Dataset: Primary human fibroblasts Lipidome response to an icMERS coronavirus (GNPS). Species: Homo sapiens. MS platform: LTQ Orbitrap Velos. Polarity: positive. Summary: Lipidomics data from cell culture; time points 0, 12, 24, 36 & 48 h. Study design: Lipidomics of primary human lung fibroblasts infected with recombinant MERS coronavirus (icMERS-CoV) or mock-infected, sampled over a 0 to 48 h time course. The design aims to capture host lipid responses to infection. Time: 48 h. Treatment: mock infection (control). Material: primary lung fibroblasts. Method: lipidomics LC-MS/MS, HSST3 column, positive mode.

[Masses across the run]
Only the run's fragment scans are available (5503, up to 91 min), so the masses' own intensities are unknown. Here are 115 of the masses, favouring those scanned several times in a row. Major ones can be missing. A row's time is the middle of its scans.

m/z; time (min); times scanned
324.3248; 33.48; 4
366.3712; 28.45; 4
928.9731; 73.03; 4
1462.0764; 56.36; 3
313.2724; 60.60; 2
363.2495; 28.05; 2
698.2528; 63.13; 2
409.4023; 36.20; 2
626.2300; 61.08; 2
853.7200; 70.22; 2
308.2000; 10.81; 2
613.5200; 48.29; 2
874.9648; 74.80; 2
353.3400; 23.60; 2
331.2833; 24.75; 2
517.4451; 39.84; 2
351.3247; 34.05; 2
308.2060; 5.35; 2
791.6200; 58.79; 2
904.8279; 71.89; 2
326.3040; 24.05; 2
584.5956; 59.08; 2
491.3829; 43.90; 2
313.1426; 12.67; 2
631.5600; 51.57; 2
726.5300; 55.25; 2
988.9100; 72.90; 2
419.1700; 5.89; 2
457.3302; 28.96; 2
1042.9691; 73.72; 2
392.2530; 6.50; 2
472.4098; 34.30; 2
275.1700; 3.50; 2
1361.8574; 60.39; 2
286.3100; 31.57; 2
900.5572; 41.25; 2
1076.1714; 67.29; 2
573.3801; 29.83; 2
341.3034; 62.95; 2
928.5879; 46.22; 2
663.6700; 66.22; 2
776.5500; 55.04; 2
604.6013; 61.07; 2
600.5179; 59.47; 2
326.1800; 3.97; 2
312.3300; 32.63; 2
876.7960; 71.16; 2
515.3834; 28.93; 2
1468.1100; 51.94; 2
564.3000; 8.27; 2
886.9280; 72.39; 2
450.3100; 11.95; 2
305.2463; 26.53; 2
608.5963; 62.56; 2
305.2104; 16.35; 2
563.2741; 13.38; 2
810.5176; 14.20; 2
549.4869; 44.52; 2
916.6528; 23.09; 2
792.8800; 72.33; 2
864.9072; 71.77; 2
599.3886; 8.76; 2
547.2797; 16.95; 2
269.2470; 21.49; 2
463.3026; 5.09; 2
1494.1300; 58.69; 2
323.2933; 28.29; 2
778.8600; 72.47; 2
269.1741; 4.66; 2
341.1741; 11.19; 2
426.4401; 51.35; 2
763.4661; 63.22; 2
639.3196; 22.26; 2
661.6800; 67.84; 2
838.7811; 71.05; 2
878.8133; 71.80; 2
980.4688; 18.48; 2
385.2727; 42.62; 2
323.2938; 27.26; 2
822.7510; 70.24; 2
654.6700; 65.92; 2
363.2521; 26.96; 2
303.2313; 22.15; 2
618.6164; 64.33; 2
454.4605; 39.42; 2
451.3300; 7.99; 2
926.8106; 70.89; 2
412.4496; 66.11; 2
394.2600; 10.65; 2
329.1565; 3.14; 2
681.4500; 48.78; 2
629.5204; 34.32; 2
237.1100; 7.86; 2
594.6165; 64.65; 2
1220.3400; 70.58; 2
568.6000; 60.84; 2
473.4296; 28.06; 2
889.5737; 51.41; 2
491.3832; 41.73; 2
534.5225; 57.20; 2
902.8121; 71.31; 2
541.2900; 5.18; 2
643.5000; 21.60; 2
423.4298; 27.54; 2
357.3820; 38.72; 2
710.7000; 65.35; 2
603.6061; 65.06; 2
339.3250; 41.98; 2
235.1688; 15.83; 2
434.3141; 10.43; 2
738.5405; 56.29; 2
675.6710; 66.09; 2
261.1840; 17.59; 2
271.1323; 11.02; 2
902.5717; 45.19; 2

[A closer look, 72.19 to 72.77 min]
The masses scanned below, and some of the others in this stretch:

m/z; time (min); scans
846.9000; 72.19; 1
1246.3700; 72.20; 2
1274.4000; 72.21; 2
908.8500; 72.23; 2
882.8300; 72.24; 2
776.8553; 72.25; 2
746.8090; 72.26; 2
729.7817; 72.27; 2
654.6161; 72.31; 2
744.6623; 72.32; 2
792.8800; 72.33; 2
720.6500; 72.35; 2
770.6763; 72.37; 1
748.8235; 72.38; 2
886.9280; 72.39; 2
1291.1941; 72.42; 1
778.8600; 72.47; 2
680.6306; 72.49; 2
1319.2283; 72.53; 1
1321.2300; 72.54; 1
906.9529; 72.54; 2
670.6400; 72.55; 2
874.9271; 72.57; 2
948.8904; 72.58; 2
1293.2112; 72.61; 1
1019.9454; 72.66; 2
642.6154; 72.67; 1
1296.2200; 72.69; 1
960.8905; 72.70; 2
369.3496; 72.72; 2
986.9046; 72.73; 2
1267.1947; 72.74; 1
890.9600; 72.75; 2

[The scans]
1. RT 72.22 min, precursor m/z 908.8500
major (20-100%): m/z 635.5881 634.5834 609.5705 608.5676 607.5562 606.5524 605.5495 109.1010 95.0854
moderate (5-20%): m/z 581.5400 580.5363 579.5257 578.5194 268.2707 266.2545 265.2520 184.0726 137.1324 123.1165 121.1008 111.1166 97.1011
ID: Small ions: 137.1324 C10H17+, 123.1165 C9H15+, 121.1008 C9H13+, 111.1166 C8H15+, 109.1010 C8H13+, 97.1011 C7H13+, 95.0854 C7H11+. Formula: undetermined. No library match.

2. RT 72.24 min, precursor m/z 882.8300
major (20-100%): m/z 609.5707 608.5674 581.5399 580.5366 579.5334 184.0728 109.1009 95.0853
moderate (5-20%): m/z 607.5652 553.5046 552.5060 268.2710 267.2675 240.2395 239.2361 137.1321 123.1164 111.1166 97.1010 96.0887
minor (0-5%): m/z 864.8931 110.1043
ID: Small ions: 137.1321 C10H17+, 123.1164 C9H15+, 111.1166 C8H15+, 109.1009 C8H13+, 97.1010 C7H13+, 95.0853 C7H11+. Formula: undetermined. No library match.

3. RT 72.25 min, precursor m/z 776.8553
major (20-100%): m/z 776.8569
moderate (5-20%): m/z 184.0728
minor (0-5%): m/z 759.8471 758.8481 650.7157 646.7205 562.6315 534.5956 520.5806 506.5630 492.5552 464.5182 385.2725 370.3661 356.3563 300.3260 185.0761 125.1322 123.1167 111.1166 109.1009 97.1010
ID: Precursor loses H2O to 758.8481. Small ions: 125.1322 C9H17+, 111.1166 C8H15+, 109.1009 C8H13+, 97.1010 C7H13+. Formula: undetermined. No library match.

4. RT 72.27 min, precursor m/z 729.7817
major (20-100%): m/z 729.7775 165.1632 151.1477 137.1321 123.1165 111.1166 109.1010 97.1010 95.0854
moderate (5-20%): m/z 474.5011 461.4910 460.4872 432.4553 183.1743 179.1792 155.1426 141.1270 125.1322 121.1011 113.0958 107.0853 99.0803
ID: Ranked ion formulas (unconfirmed): C51H101O+, score 0.67. The first would be C51H100O as [M+H]+. Assuming C51H101O+: assigned ions: 183.1743 C12H23O+, 179.1792 C13H23+, 165.1632 C12H21+, 155.1426 C10H19O+, 151.1477 C11H19+, 141.1270 C9H17O+, 137.1321 C10H17+, 125.1322 C9H17+, 123.1165 C9H15+, 121.1011 C9H13+, 113.0958 C7H13O+, 111.1166 C8H15+, 109.1010 C8H13+, 107.0853 C8H11+, 99.0803 C6H11O+, 97.1010 C7H13+, 95.0854 C7H11+. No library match.

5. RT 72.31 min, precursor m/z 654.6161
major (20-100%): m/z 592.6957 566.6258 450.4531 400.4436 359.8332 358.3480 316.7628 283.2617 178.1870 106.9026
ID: Tentative composition C44H80NO2+. This scan alone may not settle the call.

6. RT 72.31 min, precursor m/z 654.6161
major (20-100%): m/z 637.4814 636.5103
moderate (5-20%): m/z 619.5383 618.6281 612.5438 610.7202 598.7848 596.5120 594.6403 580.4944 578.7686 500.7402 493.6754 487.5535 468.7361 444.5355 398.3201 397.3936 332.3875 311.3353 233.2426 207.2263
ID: Tentative composition C44H80NO2+. This scan alone may not settle the call.

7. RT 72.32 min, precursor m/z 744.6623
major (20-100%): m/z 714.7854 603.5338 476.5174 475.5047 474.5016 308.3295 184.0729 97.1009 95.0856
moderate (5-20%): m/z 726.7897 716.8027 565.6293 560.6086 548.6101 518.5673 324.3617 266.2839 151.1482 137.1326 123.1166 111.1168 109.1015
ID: Small ions: 151.1482 C11H19+, 137.1326 C10H17+, 123.1166 C9H15+, 111.1168 C8H15+, 109.1015 C8H13+, 97.1009 C7H13+, 95.0856 C7H11+. Formula: undetermined. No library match.

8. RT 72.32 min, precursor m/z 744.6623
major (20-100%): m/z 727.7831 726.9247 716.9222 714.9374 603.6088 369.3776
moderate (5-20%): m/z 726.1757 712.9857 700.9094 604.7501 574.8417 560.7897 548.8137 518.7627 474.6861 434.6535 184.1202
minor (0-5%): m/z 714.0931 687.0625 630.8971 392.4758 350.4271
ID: Tentative composition C51H86NO2+.

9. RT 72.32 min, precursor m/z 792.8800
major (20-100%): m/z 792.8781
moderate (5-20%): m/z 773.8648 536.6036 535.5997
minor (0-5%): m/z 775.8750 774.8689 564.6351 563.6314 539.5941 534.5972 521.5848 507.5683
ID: Tentative composition C54H112NO+. The selected precursor is its M+2 isotope peak.

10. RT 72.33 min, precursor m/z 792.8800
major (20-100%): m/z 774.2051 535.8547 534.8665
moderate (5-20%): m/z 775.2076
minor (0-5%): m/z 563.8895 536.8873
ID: Tentative composition C54H112NO+. The selected precursor is its M+2 isotope peak.

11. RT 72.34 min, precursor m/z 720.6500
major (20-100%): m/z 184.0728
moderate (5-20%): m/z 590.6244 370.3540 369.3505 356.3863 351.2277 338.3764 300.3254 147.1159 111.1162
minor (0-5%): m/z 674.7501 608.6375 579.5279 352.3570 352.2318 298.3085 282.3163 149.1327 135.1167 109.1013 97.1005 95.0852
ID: Small ions: 147.1159 C11H15+, 111.1162 C8H15+. Formula: undetermined. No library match.

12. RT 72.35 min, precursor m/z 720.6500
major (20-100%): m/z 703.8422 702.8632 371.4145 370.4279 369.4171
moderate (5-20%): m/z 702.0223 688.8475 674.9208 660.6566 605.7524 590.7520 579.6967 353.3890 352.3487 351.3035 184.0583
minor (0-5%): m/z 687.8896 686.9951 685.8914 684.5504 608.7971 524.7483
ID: Tentative composition C45H86NO5+. This scan alone may not settle the call. Much of the strong signal is not assigned to this ion.

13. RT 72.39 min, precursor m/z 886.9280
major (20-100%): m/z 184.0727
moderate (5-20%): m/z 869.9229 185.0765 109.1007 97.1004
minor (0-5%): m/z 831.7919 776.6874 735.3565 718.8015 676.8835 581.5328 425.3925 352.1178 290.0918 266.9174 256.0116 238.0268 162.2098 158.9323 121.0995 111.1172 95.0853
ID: Small ions: 109.1007 C8H13+, 97.1004 C7H13+. Formula: undetermined. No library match.

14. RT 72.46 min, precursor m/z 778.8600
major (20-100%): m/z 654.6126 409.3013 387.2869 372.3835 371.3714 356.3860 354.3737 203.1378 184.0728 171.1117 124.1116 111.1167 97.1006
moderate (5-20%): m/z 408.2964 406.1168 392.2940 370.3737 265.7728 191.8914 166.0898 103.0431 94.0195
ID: Small ions: 124.1116 C8H14N+, 111.1167 C8H15+, 97.1006 C7H13+. Formula: undetermined. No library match.

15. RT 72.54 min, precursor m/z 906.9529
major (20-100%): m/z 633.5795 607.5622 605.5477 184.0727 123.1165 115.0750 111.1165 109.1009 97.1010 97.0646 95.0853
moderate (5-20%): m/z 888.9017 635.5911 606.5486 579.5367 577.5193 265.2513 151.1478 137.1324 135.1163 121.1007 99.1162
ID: Small ions: 151.1478 C11H19+, 137.1324 C10H17+, 135.1163 C10H15+, 123.1165 C9H15+, 121.1007 C9H13+, 111.1165 C8H15+, 109.1009 C8H13+, 99.1162 C7H15+, 97.1010 C7H13+, 97.0646 C6H9O+, 95.0853 C7H11+. Formula: undetermined. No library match.

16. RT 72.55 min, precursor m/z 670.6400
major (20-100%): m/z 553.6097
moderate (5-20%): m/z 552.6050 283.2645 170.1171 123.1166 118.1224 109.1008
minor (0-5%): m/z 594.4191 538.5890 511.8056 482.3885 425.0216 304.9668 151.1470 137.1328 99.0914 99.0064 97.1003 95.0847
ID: Likely inorganic or metal-containing ion. This scan alone may not settle the call. Estimated probability 0.50.

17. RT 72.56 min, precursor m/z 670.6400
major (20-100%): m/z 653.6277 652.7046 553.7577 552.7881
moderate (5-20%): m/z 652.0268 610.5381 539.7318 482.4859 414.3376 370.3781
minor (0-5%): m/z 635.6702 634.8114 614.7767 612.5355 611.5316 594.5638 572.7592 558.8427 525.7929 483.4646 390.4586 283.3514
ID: Likely inorganic or metal-containing ion. Estimated probability 0.65.

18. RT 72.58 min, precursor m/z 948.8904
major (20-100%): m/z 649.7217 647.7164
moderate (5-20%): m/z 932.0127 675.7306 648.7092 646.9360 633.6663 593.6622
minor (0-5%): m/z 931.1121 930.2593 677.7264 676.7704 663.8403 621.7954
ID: Tentative composition C60H118NO6+.

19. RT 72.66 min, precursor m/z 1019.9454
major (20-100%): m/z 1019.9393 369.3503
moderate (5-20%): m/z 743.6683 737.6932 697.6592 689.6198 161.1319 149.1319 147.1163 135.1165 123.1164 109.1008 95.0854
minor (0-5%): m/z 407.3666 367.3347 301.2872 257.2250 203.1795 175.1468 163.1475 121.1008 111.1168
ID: Small ions: 163.1475 C12H19+, 161.1319 C12H17+, 149.1319 C11H17+, 147.1163 C11H15+, 135.1165 C10H15+, 123.1164 C9H15+, 121.1008 C9H13+, 111.1168 C8H15+, 109.1008 C8H13+, 95.0854 C7H11+. Formula: undetermined. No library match.

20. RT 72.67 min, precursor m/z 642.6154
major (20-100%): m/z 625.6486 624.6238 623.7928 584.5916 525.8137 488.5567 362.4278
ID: Tentative composition C43H80NO2+. This scan alone may not settle the call.

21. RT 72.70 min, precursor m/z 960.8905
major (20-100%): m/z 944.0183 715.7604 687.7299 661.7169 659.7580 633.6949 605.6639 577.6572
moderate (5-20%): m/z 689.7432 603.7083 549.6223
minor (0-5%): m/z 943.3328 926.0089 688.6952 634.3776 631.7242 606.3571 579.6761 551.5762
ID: Tentative composition C61H118NO6+.

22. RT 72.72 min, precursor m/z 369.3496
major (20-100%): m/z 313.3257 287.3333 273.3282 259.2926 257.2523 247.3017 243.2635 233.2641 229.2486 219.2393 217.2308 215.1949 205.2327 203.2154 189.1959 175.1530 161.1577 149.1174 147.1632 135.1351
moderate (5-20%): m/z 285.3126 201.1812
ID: The ion is C27H45+. This scan alone may not settle the call. Much of the strong signal is not assigned to this ion.

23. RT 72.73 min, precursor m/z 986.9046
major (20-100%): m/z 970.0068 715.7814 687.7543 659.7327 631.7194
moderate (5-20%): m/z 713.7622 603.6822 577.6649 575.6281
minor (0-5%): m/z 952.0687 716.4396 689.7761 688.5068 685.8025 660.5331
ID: Tentative composition C63H120NO6+.

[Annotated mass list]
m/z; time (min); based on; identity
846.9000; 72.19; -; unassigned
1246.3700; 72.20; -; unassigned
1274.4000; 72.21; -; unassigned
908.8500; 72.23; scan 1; unassigned
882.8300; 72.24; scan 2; unassigned
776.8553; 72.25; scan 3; unassigned
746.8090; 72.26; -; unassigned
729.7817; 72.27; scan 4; unassigned
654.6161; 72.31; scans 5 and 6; tentatively C44H80NO2+
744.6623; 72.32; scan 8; tentatively C51H86NO2+
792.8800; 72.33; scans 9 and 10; perhaps an isotope peak of C54H112NO+
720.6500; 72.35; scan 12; tentatively C45H86NO5+ (the spectrum may be mixed)
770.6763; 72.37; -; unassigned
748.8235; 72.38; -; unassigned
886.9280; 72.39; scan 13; unassigned
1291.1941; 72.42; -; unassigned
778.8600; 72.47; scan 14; unassigned
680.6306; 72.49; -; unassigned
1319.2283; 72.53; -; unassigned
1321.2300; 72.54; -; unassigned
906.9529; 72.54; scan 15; unassigned
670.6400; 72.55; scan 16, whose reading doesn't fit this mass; unassigned
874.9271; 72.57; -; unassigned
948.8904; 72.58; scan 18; tentatively C60H118NO6+
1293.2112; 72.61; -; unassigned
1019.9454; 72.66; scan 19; unassigned
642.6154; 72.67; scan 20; tentatively C43H80NO2+
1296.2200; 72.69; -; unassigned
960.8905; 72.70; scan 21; tentatively C61H118NO6+
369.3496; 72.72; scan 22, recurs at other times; probably C27H45+ (the spectrum may be mixed) (perhaps background, or a peak's tail)
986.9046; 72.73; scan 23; tentatively C63H120NO6+
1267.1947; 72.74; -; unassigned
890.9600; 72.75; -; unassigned